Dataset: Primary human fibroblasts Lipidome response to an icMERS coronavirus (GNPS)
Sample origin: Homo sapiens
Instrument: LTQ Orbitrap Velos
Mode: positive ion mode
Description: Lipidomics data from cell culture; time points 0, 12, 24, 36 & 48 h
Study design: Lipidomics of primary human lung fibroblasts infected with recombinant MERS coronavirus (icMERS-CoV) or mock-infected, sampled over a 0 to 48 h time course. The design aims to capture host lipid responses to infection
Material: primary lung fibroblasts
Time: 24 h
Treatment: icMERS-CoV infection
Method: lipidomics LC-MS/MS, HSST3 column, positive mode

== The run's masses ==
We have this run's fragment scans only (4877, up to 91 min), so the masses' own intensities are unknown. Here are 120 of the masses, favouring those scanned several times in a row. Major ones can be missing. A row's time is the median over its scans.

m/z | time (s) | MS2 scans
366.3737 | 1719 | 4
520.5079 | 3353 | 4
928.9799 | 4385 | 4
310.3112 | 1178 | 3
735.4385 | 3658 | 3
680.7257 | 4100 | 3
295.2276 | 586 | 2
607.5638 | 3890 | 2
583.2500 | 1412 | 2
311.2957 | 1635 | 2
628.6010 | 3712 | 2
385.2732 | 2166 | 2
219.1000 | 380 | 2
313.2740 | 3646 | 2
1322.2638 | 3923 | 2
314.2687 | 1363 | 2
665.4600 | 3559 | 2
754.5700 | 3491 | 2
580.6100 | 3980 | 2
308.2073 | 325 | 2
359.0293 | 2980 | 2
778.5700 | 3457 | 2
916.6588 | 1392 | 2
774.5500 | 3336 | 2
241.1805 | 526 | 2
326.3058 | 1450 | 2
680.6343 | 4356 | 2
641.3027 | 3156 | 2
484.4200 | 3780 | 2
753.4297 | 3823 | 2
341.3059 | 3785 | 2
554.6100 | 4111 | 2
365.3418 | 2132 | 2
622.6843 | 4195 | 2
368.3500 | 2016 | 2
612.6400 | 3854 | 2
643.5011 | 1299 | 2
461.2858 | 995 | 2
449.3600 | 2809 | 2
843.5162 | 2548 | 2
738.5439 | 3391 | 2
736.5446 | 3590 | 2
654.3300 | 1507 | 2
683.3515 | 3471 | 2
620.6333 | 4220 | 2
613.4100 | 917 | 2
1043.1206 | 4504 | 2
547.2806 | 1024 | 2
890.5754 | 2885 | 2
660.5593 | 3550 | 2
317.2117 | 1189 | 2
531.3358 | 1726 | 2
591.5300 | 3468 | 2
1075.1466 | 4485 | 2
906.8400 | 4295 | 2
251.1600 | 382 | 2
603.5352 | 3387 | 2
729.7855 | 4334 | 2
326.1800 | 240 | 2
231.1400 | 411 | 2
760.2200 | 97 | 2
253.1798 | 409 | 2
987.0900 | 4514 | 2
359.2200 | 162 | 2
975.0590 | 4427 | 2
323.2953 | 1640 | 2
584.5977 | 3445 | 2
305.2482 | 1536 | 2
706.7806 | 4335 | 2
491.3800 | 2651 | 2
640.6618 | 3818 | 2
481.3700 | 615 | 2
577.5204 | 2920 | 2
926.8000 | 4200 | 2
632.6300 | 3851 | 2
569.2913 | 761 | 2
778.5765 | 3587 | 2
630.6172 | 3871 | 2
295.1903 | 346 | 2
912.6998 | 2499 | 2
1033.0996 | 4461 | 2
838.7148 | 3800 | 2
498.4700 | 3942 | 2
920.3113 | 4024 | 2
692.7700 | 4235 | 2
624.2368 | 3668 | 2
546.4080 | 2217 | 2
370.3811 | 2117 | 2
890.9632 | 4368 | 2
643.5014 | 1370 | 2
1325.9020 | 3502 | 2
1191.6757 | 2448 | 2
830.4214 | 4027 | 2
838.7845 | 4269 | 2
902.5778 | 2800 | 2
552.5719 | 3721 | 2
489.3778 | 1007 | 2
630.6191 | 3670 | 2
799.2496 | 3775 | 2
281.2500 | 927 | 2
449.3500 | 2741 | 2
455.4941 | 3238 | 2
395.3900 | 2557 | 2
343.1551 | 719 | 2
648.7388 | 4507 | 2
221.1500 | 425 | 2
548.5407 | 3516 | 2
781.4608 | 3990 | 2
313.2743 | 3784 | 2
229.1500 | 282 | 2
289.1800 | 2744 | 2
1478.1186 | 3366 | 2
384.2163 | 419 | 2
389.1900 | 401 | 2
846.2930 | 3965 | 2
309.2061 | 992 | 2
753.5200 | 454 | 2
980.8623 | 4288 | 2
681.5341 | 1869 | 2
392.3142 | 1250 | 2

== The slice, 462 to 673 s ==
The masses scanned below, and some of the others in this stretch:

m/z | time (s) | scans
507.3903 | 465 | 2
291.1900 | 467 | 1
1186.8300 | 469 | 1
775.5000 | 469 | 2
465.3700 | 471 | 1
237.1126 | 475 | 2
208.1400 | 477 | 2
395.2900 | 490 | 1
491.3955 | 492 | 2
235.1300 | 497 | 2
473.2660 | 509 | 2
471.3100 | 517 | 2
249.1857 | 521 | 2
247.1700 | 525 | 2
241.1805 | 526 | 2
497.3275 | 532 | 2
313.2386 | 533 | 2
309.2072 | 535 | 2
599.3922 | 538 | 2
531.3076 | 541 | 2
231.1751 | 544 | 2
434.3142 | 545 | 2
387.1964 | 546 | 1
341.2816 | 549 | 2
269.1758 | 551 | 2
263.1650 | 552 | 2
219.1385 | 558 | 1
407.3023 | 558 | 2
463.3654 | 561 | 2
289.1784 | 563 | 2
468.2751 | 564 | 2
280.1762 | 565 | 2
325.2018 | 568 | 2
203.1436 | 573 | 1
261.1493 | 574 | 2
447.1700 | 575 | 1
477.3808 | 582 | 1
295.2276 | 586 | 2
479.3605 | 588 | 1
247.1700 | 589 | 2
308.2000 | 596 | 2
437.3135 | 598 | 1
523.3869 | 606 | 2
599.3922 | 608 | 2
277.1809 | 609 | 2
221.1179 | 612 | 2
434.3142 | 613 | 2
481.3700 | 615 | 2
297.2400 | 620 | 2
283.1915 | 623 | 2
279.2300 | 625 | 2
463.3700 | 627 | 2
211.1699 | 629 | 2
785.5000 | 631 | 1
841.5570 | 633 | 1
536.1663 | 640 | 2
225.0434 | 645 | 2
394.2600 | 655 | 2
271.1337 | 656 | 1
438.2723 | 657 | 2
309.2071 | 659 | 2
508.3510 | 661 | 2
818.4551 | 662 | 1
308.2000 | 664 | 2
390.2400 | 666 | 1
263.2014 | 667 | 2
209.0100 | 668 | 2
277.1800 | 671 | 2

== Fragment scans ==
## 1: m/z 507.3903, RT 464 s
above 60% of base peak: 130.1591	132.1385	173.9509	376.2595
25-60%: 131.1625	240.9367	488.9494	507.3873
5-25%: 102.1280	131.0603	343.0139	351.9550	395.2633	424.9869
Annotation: By mass alone: 132.1385 C7H18NO+, 131.0603 C8H7N2+, 130.1591 C8H20N+, 102.1280 C6H16N+. No confident formula. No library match.

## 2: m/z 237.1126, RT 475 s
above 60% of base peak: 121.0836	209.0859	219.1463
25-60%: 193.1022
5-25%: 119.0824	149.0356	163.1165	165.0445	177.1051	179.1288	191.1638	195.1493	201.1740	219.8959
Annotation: Composition C13H17O4+; not identified further. This scan alone may not settle the call. Much of the strong signal is not assigned to this ion.

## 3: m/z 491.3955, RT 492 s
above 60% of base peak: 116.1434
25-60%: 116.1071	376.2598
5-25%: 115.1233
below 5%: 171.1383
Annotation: By mass alone: 116.1434 C7H18N+, 115.1233 C6H15N2+. Tentative formulas, best first: C28H51N4O3+ 0.46. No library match.

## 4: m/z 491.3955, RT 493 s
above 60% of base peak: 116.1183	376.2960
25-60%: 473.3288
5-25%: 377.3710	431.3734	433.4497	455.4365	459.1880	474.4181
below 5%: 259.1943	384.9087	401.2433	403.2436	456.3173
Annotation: Losses from the precursor: C2H4O2 to 431.3734. By mass alone: 116.1183 C5H14N3+. No confident formula. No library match.

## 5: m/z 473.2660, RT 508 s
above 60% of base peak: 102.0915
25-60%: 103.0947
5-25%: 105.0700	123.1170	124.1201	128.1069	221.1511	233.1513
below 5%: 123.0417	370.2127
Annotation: By mass alone: 123.1170 C9H15+, 105.0700 C8H9+. No confident formula. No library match.

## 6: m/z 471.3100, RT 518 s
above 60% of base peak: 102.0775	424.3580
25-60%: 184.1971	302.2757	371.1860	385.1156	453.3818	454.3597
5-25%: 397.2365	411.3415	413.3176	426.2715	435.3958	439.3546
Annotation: Best ion formula, uncertain: C24H43N2O7+. This scan alone may not settle the call. Much of the strong signal is not assigned to this ion.

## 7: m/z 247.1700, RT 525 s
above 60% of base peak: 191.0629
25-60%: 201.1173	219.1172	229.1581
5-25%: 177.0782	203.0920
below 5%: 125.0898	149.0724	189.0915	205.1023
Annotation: Composition C16H23O2+; not identified further. This scan alone may not settle the call. Much of the strong signal is not assigned to this ion.

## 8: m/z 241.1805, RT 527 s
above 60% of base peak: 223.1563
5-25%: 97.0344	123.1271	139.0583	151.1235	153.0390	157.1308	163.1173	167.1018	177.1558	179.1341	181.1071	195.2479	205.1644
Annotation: Composition C14H25O3+; not identified further. This scan alone may not settle the call. Much of the strong signal is not assigned to this ion.

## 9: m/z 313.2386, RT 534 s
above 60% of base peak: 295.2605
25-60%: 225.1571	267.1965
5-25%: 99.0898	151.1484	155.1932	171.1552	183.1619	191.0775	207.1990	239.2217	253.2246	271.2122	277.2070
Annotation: Best ion formula, uncertain: C18H33O4+. This scan alone may not settle the call. Much of the strong signal is not assigned to this ion.

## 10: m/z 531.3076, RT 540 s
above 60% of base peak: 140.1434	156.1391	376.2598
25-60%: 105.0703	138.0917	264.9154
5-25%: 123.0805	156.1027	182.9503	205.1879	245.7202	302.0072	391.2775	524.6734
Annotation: By mass alone: 156.1391 C9H18NO+, 156.1027 C8H14NO2+, 140.1434 C9H18N+, 105.0703 C8H9+. No confident formula. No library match.

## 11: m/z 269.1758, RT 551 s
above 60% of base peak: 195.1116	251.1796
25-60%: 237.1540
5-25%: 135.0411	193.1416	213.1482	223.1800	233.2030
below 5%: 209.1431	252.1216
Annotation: Composition C15H25O4+; not identified further. This scan alone may not settle the call. Much of the strong signal is not assigned to this ion.

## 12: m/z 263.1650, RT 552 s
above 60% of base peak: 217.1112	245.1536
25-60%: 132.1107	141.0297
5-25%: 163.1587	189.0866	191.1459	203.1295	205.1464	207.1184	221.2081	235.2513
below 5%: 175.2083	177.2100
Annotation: Composition C16H23O3+; not identified further. This scan alone may not settle the call. Much of the strong signal is not assigned to this ion.

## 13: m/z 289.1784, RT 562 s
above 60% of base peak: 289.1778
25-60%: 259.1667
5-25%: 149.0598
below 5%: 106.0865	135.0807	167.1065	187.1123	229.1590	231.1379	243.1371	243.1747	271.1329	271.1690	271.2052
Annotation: Best ion formula, uncertain: C18H25O3+. This spectrum alone may not be enough to confirm it.

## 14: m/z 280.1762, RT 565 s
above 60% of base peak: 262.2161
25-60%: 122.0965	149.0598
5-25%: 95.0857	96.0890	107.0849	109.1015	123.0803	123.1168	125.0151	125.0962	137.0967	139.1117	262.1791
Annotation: No confident formula. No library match.

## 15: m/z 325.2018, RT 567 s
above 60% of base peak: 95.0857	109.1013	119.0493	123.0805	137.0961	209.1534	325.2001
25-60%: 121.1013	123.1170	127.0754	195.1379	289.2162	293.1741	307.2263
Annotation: Best ion formula, uncertain: C18H29O5+. This spectrum alone may not be enough to confirm it. (p = 0.59).
Peak assignments:
  325.2001 = C18H29O5+ precursor
  293.1741 = C17H25O4+ (loss of CH4O)
  209.1534 = C13H21O2+ (loss of C5H8O3)
  195.1379 = C12H19O2+ (loss of C6H10O3)
  137.0961 = C9H13O+ (loss of C9H16O4)
  127.0754 = C7H11O2+ (loss of C11H18O3)
  123.1170 = C9H15+
  123.0805 = C8H11O+
  121.1013 = C9H13+
  119.0493 = C8H7O+
  109.1013 = C8H13+
  95.0857 = C7H11+

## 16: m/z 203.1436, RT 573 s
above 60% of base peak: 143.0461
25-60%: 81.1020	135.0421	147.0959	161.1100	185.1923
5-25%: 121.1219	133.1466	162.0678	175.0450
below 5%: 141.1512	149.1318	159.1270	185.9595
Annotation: Composition C14H19O+; not identified further. This scan alone may not settle the call. Much of the strong signal is not assigned to this ion.

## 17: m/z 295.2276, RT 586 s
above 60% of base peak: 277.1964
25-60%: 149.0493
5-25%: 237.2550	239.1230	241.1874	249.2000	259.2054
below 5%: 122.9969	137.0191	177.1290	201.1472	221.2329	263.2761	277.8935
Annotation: Composition C18H31O3+; not identified further. This scan alone may not settle the call. Much of the strong signal is not assigned to this ion.

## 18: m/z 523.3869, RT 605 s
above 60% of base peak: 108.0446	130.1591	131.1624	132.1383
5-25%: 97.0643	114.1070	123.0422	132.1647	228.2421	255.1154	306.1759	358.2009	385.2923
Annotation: By mass alone: 132.1383 C7H18NO+, 130.1591 C8H20N+. No confident formula. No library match.

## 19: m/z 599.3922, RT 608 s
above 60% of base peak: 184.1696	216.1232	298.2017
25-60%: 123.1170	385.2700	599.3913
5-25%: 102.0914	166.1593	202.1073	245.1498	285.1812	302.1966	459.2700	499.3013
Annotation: Best ion formula, uncertain: C31H55N2O9+. (p = 0.67).
Peak assignments:
  599.3913 = C31H55N2O9+ precursor
  499.3013 = C25H43N2O8+ (loss of C6H12O)
  459.2700 = C22H39N2O8+ (loss of C9H16O)
  385.2700 = C20H37N2O5+
  302.1966 = C15H28NO5+
  298.2017 = C16H28NO4+
  285.1812 = C14H25N2O4+
  245.1498 = C11H21N2O4+
  216.1232 = C10H18NO4+
  202.1073 = C9H16NO4+
  184.1696 = C11H22NO+
  166.1593 = C11H20N+
  123.1170 = C9H15+
  102.0914 = C5H12NO+

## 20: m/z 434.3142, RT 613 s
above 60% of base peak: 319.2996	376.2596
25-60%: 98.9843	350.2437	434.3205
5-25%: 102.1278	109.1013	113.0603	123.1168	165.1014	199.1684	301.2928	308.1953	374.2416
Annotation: By mass alone: 123.1168 C9H15+, 109.1013 C8H13+, 102.1278 C6H16N+. No confident formula. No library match.

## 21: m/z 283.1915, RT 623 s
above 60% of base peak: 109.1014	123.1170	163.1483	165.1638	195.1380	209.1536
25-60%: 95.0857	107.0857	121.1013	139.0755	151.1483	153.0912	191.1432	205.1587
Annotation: Ion C16H27O4+, likely [M+H]+ of C16H26O4; structure open. (p = 0.86).
Peak assignments:
  209.1536 = C13H21O2+ (loss of C3H6O2)
  205.1587 = C14H21O+ (loss of C2H6O3)
  195.1380 = C12H19O2+ (loss of C4H8O2)
  191.1432 = C13H19O+ (loss of C3H8O3)
  165.1638 = C12H21+ (loss of C4H6O4)
  163.1483 = C12H19+ (loss of C4H8O4)
  153.0912 = C9H13O2+ (loss of C7H14O2)
  151.1483 = C11H19+ (loss of C5H8O4)
  139.0755 = C8H11O2+ (loss of C8H16O2)
  123.1170 = C9H15+ (loss of C7H12O4)
  121.1013 = C9H13+ (loss of C7H14O4)
  109.1014 = C8H13+ (loss of C8H14O4)
  107.0857 = C8H11+ (loss of C8H16O4)
  95.0857 = C7H11+ (loss of C9H16O4)

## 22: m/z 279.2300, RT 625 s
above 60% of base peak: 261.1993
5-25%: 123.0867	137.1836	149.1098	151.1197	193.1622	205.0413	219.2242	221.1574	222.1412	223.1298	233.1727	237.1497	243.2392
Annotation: Composition C18H31O2+; not identified further. This scan alone may not settle the call. Much of the strong signal is not assigned to this ion.

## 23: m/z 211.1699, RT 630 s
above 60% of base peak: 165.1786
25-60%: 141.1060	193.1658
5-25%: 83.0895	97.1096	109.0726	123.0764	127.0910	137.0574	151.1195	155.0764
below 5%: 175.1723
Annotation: Composition C13H23O2+; not identified further. This scan alone may not settle the call. Much of the strong signal is not assigned to this ion.

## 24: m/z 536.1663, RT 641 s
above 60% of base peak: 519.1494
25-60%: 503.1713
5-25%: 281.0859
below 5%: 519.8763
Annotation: Reads as siloxane background ion. This scan alone may not settle the call. (p = 0.93)

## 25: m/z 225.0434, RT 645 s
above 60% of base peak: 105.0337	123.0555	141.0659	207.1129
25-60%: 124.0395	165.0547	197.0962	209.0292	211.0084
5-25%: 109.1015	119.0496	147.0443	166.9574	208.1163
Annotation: No confident formula. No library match.

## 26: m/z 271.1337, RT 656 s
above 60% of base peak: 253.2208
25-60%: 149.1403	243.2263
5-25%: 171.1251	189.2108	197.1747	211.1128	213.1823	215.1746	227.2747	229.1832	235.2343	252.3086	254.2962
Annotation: Composition C17H19O3+; not identified further. This scan alone may not settle the call. Much of the strong signal is not assigned to this ion.

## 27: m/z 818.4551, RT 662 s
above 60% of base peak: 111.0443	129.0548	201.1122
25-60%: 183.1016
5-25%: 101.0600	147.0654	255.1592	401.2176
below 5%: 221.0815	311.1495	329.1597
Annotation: [M+NH4]+ of C40H64O16; best candidate, uncertain: O=C1CCCCC(=O)OCCCCOC(=O)CCCCC(=O)OCCCCOC(=O)CCCCC(=O)OCCCCOC(=O)CCCCC(=O)OCCCCO1. (p = 0.61).
Peak assignments:
  401.2176 = C20H33O8+
  329.1597 = C16H25O7+
  255.1592 = C14H23O4+
  221.0815 = C12H13O4+
  201.1122 = C10H17O4+
  183.1016 = C10H15O3+
  147.0654 = C6H11O4+
  129.0548 = C6H9O3+
  111.0443 = C6H7O2+
  101.0600 = C5H9O2+
Candidates for C40H64O16 [M+NH4]+, with the chance of each:
  O=C1CCCCC(=O)OCCCCOC(=O)CCCCC(=O)OCCCCOC(=O)CCCCC(=O)OCCCCOC(=O)CCCCC(=O)OCCCCO1, p=0.61
  not listed, p=0.39

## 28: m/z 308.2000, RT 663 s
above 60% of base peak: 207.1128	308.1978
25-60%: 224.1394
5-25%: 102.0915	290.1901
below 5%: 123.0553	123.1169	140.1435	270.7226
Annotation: Ion C16H26N3O3+, likely [M+H]+ of C16H25N3O3; structure open. (p = 0.76).
Peak assignments:
  308.1978 = C16H26N3O3+ precursor
  224.1394 = C11H18N3O2+ (loss of C5H8O)
  207.1128 = C11H15N2O2+ (loss of C5H11NO)
  140.1435 = C9H18N+ (loss of C7H8N2O3)
  102.0915 = C5H12NO+

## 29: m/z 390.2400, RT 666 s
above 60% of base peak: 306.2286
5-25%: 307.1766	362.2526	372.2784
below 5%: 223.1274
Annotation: Best ion formula, uncertain: C21H32N3O4+. This scan alone may not settle the call. (p = 0.73).
Peak assignments:
  307.1766 = C17H25NO4+•
  306.2286 = C18H30N2O2+•

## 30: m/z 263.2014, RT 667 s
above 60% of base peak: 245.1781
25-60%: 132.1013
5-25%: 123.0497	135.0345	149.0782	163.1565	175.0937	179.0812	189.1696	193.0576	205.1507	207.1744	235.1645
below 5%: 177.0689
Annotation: Best ion formula, uncertain: C17H27O2+. This scan alone may not settle the call. Much of the strong signal is not assigned to this ion.

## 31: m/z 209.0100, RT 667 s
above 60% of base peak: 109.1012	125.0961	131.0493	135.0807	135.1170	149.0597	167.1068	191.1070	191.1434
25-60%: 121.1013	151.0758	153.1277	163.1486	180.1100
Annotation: No confident formula. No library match.

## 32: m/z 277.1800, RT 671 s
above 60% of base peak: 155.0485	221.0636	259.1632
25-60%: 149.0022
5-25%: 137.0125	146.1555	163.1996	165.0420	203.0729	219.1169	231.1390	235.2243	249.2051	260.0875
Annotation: Composition C17H25O3+; not identified further. This scan alone may not settle the call. Much of the strong signal is not assigned to this ion.

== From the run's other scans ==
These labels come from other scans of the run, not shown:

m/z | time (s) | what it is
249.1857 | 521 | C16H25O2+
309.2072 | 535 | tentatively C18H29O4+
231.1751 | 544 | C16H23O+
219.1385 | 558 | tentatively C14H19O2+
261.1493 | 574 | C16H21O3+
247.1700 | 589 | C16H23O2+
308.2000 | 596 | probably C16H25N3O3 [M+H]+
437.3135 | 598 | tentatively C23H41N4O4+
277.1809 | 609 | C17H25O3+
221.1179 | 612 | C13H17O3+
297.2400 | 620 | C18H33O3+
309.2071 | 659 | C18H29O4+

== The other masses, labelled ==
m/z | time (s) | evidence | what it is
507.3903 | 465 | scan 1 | unknown
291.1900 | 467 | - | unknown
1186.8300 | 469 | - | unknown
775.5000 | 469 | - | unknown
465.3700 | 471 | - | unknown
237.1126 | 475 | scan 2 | probably C13H17O4+ (the spectrum may be mixed)
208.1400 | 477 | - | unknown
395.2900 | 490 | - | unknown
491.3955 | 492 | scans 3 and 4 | unknown
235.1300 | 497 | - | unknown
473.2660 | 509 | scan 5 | unknown
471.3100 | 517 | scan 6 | tentatively C24H43N2O7+ (the spectrum may be mixed)
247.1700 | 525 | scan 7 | probably C16H23O2+ (the spectrum may be mixed)
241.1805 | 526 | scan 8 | probably C14H25O3+ (the spectrum may be mixed)
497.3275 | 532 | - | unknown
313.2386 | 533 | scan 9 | tentatively C18H33O4+ (the spectrum may be mixed)
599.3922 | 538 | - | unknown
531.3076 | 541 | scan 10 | unknown
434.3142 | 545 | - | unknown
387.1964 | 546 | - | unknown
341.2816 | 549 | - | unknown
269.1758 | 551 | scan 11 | probably C15H25O4+ (the spectrum may be mixed)
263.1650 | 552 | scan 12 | probably C16H23O3+ (the spectrum may be mixed)
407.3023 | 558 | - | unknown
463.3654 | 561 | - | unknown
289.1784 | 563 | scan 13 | tentatively C18H25O3+
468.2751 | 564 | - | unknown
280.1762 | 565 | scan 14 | unknown
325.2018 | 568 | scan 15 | tentatively C18H29O5+
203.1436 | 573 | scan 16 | probably C14H19O+ (the spectrum may be mixed)
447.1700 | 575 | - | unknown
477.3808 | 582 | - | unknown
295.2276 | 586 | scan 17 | probably C18H31O3+ (the spectrum may be mixed)
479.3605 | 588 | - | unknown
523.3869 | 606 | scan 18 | unknown
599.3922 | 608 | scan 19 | tentatively C31H55N2O9+
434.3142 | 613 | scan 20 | unknown
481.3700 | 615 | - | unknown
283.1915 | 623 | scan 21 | probably C16H26O4 [M+H]+
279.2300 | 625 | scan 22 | probably C18H31O2+ (the spectrum may be mixed)
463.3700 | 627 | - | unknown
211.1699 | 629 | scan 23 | probably C13H23O2+ (the spectrum may be mixed)
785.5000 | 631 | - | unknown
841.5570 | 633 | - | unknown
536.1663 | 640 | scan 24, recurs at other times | probably a siloxane background ion (perhaps background, or a peak's tail)
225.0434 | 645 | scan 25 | unknown
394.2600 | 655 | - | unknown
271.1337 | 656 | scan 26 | probably C17H19O3+ (the spectrum may be mixed)
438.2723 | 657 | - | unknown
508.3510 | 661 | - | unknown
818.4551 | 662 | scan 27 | tentatively O=C1CCCCC(=O)OCCCCOC(=O)CCCCC(=O)OCCCCOC(=O)CCCCC(=O)OCCCCOC(=O)CCCCC(=O)OCCCCO1, C40H64O16 [M+NH4]+, usually a lab contaminant
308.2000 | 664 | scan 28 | probably C16H25N3O3 [M+H]+
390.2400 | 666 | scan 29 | tentatively C21H32N3O4+
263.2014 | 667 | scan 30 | tentatively C17H27O2+ (the spectrum may be mixed)
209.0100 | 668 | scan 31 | unknown
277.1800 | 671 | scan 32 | probably C17H25O3+ (the spectrum may be mixed)